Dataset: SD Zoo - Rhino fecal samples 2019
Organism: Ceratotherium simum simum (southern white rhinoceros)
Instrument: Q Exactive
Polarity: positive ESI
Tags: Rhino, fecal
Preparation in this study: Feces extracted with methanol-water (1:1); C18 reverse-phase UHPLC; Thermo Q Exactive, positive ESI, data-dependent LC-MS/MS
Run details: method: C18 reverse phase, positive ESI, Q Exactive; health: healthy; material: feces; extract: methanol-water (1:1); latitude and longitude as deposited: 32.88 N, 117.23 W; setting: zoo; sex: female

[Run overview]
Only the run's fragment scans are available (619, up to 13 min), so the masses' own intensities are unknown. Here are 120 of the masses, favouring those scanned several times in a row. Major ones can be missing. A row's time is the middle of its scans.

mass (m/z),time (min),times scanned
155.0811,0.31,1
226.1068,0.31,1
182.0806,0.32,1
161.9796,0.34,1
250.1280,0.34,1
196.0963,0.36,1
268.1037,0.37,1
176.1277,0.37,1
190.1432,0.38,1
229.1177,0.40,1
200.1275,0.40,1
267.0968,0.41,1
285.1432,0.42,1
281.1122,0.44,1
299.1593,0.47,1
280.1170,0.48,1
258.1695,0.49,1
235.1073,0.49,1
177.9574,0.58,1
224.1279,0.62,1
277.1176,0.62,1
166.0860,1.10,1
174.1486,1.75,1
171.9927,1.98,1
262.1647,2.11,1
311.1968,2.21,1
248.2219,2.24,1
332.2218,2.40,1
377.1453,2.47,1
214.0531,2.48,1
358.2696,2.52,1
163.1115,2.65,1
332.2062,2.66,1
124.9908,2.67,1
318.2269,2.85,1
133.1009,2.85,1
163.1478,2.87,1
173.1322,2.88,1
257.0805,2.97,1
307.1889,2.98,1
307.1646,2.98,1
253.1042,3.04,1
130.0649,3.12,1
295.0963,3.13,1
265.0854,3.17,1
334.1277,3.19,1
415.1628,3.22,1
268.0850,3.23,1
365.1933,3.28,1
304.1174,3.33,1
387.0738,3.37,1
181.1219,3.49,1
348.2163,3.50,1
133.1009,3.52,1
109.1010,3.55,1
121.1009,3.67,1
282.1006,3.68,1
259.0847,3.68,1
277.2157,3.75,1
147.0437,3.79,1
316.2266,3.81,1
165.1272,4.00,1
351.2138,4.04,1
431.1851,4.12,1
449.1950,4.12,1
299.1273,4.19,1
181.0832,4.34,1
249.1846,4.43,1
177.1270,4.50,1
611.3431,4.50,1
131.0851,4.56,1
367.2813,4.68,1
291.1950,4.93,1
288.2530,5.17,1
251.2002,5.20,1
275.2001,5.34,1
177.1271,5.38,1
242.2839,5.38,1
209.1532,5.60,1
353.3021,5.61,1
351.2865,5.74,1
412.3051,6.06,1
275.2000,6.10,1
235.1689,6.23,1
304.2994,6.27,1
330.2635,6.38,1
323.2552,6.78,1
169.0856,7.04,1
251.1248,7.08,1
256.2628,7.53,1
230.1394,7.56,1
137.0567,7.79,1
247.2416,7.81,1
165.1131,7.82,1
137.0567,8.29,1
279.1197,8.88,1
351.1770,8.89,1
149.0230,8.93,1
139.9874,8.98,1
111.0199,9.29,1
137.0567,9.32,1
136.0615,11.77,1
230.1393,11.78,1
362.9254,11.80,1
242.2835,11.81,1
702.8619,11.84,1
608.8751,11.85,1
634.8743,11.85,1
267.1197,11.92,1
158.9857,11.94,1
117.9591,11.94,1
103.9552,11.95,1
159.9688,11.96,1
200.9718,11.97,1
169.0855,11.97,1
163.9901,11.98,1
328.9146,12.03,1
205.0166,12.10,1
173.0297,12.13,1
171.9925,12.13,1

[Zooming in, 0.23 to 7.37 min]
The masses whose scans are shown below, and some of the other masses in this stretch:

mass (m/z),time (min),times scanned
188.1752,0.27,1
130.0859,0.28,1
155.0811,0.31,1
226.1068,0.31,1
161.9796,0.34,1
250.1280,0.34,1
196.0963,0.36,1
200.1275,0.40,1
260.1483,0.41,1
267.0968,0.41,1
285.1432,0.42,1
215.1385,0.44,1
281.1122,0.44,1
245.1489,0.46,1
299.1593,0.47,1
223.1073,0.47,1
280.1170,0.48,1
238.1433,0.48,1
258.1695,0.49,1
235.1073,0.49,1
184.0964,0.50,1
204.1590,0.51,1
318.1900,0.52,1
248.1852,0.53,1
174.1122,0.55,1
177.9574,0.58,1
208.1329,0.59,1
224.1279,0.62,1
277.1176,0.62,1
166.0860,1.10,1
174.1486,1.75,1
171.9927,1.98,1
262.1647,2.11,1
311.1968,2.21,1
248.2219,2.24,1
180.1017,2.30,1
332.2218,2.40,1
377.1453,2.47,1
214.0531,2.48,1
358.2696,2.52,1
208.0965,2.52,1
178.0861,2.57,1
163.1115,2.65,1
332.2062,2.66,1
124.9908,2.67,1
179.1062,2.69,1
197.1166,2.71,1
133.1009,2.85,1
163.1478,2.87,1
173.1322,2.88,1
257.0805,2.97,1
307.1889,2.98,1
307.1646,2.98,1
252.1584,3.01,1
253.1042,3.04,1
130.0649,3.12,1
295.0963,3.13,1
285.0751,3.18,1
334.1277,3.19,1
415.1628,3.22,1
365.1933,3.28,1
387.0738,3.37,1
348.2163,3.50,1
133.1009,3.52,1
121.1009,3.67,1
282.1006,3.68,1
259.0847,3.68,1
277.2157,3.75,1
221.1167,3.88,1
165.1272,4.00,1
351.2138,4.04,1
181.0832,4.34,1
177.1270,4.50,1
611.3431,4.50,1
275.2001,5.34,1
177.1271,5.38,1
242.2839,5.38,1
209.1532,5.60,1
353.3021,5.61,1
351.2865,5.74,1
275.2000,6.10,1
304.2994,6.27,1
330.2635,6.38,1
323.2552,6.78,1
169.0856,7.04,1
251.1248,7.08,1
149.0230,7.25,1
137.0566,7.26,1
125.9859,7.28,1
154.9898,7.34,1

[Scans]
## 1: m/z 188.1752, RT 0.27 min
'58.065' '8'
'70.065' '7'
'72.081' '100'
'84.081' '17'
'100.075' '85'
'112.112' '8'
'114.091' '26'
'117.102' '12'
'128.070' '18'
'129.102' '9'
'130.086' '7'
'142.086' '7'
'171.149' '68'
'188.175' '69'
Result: Assigned ions: 100.075 C5H10NO+, 72.081 C4H10N+. N1-Acetylspermidine, C9H21N3O, [M+H]+, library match (level 2). SMILES CC(=O)NCCCNCCCCN

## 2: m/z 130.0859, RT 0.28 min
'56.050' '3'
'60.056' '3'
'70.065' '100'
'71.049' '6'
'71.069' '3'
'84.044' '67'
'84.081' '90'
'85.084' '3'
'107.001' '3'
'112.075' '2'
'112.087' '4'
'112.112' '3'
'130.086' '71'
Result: Fragment formulas: 84.081 C5H10N+, 70.065 C4H8N+. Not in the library, but it fragments like 5-propyloxolan-2-one (CCCC1CCC(=O)O1) offset by +0.9952 = +N -CH. That gives C6H11NO2 ([M+H]+). The scaffold is a hypothesis.

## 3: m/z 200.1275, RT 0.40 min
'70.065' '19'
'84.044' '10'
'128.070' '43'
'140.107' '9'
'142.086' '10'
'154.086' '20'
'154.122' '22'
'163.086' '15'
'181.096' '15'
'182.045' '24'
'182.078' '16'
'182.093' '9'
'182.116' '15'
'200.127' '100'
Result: Fragments: 154.122 C9H16NO+, 154.086 C8H12NO2+, 128.070 C6H10NO2+, 70.065 C4H8N+. The ion is C10H18NO3+. Estimated probability 0.99.

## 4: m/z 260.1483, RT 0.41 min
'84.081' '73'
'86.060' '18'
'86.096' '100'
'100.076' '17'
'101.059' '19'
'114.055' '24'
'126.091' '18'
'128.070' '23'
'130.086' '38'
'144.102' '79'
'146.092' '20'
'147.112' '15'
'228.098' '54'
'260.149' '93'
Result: Likely formula C12H21NO5 ([M+H]+, ion C12H22NO5+). Estimated probability 0.94.

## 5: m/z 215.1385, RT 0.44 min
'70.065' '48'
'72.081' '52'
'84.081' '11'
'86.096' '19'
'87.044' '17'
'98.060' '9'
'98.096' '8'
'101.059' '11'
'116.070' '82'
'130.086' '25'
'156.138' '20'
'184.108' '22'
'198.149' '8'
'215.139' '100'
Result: Assigned ions: 116.070 C5H10NO2+, 72.081 C4H10N+, 70.065 C4H8N+. Likely formula C10H18N2O3 ([M+H]+, ion C10H19N2O3+). Estimated probability 0.97.

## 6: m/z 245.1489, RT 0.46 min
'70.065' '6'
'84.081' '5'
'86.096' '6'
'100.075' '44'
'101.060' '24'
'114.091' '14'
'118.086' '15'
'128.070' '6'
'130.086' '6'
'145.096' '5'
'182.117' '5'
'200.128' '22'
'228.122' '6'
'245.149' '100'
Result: The ion is C11H21N2O4+. Estimated probability 1.00. Likely class: Carboxylic acids and derivatives.

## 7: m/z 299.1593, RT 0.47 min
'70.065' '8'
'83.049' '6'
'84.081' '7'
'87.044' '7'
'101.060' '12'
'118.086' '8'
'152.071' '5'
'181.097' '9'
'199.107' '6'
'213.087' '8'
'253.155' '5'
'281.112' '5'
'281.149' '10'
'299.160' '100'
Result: Fragments: 281.149 C14H21N2O4+, 101.060 C5H9O2+. The ion is C14H23N2O5+. Estimated probability 0.96.

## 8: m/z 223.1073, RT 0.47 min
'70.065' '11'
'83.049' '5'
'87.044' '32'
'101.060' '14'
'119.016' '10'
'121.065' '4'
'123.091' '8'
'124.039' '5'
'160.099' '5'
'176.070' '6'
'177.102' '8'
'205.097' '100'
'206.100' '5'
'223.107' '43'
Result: The ion is C11H15N2O3+. Estimated probability 0.99.

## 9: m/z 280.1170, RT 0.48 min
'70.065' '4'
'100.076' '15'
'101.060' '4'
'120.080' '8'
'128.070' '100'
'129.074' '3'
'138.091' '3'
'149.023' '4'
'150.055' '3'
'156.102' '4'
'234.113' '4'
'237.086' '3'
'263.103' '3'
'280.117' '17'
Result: Fragments: 128.070 C6H10NO2+, 120.080 C8H10N+, 100.076 C5H10NO+. Likely formula C14H17NO5 ([M+H]+, ion C14H18NO5+). Estimated probability 0.85.

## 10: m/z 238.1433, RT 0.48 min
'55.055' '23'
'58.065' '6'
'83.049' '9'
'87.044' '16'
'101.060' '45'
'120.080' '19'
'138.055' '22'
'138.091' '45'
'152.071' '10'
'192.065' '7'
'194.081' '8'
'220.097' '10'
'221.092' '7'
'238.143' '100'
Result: The ion is C13H20NO3+. Estimated probability 0.98.
Ranked candidates for C13H19NO3 [M+H]+: 7-Angelylretronecine, CC=C(C)C(=O)OC1CCN2CC=C(CO)C12 (0.07); CC=C(C)C(=O)OCC1=CCC2CCC(O)N12 (0.04); not listed (0.89)

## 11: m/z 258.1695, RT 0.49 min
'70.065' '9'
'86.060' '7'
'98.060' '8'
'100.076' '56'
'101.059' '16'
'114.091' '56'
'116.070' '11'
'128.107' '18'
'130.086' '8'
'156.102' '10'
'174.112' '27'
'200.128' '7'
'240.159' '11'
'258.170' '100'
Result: The ion is C13H24NO4+. Estimated probability 0.93.

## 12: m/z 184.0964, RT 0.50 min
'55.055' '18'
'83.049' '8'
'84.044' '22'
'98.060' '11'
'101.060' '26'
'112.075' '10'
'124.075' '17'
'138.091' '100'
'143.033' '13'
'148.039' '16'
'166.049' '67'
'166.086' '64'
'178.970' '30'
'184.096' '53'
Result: Fragments: 166.086 C9H12NO2+, 138.091 C8H12NO+, 101.060 C5H9O2+. The ion is C9H14NO3+. Estimated probability 1.00.

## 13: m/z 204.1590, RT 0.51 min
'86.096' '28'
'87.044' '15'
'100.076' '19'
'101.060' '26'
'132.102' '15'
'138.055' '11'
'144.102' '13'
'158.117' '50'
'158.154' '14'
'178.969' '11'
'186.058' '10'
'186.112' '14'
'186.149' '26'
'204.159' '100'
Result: Likely formula C10H21NO3 ([M+H]+, ion C10H22NO3+). Estimated probability 0.94.

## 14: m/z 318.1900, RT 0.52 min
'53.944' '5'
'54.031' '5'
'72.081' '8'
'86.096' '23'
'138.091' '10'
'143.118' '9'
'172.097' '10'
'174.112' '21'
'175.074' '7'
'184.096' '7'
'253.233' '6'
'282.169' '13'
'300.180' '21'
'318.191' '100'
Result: Ion formula probably C15H28NO6+. Estimated probability 0.70.

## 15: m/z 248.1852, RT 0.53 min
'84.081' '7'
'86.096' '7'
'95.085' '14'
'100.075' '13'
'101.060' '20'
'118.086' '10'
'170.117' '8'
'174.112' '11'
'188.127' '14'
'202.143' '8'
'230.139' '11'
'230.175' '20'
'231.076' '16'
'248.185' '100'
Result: Assigned ions: 230.175 C12H24NO3+, 101.060 C5H9O2+, 95.085 C7H11+. The ion is C12H26NO4+. Estimated probability 0.95.

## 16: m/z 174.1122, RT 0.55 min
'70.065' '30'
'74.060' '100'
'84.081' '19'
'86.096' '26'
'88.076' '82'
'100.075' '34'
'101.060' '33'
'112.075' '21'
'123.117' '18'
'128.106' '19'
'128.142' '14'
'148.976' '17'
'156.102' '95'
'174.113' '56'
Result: Assigned ions: 156.102 C8H14NO2+, 88.076 C4H10NO+, 74.060 C3H8NO+. The ion is C8H16NO3+. Estimated probability 0.99.

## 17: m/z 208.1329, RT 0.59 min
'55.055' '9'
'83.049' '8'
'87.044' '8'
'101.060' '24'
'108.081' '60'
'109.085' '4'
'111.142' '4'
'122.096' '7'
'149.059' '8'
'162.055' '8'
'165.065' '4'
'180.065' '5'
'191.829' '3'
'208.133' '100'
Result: Assigned ions: 108.081 C7H10N+, 101.060 C5H9O2+. The ion is C12H18NO2+. Estimated probability 1.00.

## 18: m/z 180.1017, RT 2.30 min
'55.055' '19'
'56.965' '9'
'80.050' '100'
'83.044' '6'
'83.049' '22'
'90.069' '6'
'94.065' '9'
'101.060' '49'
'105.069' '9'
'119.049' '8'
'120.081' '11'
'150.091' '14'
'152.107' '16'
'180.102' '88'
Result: The ion is C10H14NO2+. Estimated probability 1.00.
Ranked candidates for C10H14NO2 [M]+: carboxybutylpyridinium, O=C(O)CCCC[n+]1ccccc1 (0.13); not listed (0.87)

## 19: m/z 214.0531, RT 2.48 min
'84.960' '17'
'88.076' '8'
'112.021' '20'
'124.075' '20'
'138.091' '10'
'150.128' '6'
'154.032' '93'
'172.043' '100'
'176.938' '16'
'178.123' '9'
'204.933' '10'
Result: Likely formula C9H11NO3S ([M+H]+, ion C9H12NO3S+). Estimated probability 0.91.

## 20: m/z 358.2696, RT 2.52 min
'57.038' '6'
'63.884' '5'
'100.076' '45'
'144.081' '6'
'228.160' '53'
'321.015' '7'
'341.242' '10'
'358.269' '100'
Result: Fragment formulas: 341.242 C18H33N2O4+, 228.160 C12H22NO3+, 100.076 C5H10NO+. Ion formula probably C18H36N3O4+. Estimated probability 0.87.

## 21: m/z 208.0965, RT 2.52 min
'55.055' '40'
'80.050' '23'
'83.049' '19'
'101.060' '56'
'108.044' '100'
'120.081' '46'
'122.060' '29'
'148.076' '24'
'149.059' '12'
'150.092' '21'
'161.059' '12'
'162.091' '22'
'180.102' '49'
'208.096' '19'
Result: Assigned ions: 180.102 C10H14NO2+, 120.081 C8H10N+, 108.044 C6H6NO+, 101.060 C5H9O2+. The ion is C11H14NO3+. Estimated probability 0.99.
Ranked candidates: 5-[2-formyl-5-(hydroxymethyl)pyrrol-1-yl]pentanoic acid, O=Cc1ccc(CO)n1CCCCC(=O)O as [M+H-H2O]+ (in silico) (0.06); CC(C)C1C(=O)OCc2ccc(C=O)n21 as [M+H]+ (0.06); CC(CC(=O)O)Cn1c(C=O)ccc1CO as [M+H-H2O]+ (in silico) (0.03); not listed (0.85)

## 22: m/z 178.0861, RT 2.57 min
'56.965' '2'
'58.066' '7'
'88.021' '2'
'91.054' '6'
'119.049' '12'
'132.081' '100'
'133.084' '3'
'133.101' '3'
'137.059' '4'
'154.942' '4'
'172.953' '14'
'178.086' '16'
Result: Likely formula C10H11NO2 ([M+H]+, ion C10H12NO2+). Estimated probability 0.94.
Ranked candidates for C10H11NO2 [M+H]+: 1,2,3,4-Tetrahydroisoquinoline-3-carboxylic acid, O=C(O)C1Cc2ccccc2CN1 (0.12); O=C(O)C1NCCc2ccccc21 (0.03); not listed (0.85)

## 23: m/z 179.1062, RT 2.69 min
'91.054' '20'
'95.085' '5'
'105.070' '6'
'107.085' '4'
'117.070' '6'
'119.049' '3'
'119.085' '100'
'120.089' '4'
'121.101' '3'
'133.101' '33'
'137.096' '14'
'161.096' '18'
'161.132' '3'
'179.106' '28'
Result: The ion is C11H15O2+. Estimated probability 1.00.

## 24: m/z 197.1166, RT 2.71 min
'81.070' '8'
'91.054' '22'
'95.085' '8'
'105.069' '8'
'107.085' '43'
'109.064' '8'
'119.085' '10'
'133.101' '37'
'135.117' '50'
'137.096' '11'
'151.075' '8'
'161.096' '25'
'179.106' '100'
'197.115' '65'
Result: Peaks explained: 179.106 C11H15O2+, 135.117 C10H15+, 107.085 C8H11+. Level 2: Loliolide | C11H16O3 | [M+H]+ | CC1(C)CC(O)CC2(C)OC(=O)C=C12 Isomers are not excluded.

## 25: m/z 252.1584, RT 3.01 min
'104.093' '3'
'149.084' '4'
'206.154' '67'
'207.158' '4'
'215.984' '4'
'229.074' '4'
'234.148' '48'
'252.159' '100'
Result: Likely formula C14H21NO3 ([M+H]+, ion C14H22NO3+). Estimated probability 0.93.
Ranked candidates for C14H21NO3 [M+H]+: CC(C)CC(NCCc1ccc(O)cc1)C(=O)O (0.10); 8-(5-hydroxy-6-methyl-2-pyridinyl)octanoic acid, Cc1nc(CCCCCCCC(=O)O)ccc1O (0.06); 2-[(2-hydroxy-2-phenylethyl)amino]-4-methylpentanoic acid, CC(C)CC(NCC(O)c1ccccc1)C(=O)O (0.05); not listed (0.79)

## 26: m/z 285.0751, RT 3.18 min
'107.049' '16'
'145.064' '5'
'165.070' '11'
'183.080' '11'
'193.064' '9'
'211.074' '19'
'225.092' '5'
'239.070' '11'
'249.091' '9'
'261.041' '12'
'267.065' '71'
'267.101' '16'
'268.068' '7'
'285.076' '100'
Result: The ion is C16H13O5+. Estimated probability 1.00.
Ranked candidates for C16H12O5 [M+H]+: brazilein, O=C1C=C2CC3(O)COc4cc(O)ccc4C3=C2C=C1O (0.15); not listed (0.85)

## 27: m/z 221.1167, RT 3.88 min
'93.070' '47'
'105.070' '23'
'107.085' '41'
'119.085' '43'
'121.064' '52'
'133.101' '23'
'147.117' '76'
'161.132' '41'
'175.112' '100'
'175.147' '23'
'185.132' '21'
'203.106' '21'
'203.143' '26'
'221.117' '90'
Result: Fragments: 175.112 C12H15O+, 147.117 C11H15+. Likely formula C13H16O3 ([M+H]+, ion C13H17O3+). Estimated probability 0.78.

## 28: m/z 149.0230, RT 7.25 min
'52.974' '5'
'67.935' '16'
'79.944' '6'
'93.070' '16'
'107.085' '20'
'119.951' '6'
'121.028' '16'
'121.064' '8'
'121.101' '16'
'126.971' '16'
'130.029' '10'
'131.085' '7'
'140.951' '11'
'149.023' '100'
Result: Precursor loses CO to 121.028. Ion formula probably C8H5O3+.

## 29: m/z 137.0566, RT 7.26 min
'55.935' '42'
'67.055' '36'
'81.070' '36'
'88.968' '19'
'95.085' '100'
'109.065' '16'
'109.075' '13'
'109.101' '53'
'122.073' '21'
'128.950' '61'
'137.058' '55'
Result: Ion formula probably C6H10NaO2+. Possibly formed in the source.

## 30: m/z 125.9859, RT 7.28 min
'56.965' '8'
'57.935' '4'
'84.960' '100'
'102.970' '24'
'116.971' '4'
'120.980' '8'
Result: Likely calcium adduct ion: CaC3H4NO2+. Estimated probability 0.65.

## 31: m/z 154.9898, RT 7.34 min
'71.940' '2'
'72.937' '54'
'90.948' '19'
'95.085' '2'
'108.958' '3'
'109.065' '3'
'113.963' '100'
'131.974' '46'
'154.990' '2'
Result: Likely inorganic or metal-containing ion. Estimated probability 0.80.

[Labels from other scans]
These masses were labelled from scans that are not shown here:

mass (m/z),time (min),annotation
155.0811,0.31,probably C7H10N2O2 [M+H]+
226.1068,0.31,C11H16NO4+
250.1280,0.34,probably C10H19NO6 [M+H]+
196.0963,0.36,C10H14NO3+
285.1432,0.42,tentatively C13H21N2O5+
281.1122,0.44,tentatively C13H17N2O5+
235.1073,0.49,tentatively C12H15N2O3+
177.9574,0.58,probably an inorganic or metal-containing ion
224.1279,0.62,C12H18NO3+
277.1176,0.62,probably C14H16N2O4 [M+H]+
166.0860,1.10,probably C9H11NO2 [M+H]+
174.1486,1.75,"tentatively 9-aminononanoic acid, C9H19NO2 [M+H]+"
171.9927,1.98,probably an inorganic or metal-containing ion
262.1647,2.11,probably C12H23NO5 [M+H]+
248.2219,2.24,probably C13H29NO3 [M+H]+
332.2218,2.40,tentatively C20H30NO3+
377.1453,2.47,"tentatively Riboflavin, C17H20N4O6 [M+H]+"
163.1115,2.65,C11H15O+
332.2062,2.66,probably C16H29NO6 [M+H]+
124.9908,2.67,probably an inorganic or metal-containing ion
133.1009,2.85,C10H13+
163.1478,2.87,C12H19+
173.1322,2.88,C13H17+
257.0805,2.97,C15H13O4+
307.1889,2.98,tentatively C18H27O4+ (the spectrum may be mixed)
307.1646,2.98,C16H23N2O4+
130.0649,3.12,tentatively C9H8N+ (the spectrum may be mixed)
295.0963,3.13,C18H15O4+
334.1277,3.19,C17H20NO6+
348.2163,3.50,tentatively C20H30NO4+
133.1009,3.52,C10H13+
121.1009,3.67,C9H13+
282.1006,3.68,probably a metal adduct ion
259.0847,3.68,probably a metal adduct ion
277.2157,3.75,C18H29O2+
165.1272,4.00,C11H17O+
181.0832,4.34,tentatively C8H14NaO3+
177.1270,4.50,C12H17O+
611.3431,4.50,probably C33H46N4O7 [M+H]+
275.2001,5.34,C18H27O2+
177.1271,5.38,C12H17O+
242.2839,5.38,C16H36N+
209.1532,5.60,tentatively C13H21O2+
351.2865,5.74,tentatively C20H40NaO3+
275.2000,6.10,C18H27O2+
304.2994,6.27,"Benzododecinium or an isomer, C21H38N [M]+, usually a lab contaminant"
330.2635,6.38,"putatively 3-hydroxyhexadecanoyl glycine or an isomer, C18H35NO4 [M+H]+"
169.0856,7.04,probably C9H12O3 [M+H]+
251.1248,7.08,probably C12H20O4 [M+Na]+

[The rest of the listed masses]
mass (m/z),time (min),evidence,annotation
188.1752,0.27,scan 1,"putatively N1-Acetylspermidine, C9H21N3O [M+H]+"
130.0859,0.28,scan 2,probably C6H11NO2 [M+H]+
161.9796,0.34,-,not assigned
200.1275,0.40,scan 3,C10H18NO3+
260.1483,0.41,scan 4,probably C12H21NO5 [M+H]+
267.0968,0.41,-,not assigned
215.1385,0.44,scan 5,probably C10H18N2O3 [M+H]+
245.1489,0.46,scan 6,C11H21N2O4+
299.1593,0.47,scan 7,C14H23N2O5+
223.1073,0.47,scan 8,C11H15N2O3+
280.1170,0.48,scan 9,probably C14H17NO5 [M+H]+
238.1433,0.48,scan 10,C13H20NO3+
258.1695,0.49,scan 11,C13H24NO4+
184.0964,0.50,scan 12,C9H14NO3+
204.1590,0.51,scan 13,probably C10H21NO3 [M+H]+
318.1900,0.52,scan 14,tentatively C15H28NO6+
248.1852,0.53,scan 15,C12H26NO4+
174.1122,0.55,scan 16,C8H16NO3+
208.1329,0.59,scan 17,C12H18NO2+
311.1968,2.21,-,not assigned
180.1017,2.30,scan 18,C10H14NO2+
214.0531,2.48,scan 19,probably C9H11NO3S [M+H]+
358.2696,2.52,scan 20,tentatively C18H36N3O4+
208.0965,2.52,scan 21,C11H14NO3+
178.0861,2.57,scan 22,probably C10H11NO2 [M+H]+
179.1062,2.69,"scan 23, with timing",probably [M+H-H2O]+ of the molecule that gives 197.1166 (putatively Loliolide)
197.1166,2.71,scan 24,"putatively Loliolide, C11H16O3 [M+H]+"
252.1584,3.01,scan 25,probably C14H21NO3 [M+H]+
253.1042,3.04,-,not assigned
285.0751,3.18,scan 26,C16H13O5+
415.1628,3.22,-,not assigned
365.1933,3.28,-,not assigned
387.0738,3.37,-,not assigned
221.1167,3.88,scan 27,probably C13H16O3 [M+H]+
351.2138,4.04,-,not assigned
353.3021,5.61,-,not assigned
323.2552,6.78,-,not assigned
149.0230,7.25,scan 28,tentatively C8H5O3+
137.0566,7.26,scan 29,tentatively C6H10NaO2+
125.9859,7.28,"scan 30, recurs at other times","probably a calcium adduct ion (perhaps background, or a peak's tail)"
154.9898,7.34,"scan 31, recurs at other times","probably an inorganic or metal-containing ion (perhaps background, or a peak's tail)"

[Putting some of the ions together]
- At 2.71 min, 2 masses probably come from one molecule, putatively Loliolide (C11H16O3): 197.1166 [M+H]+ and 179.1062 [M+H-H2O]+.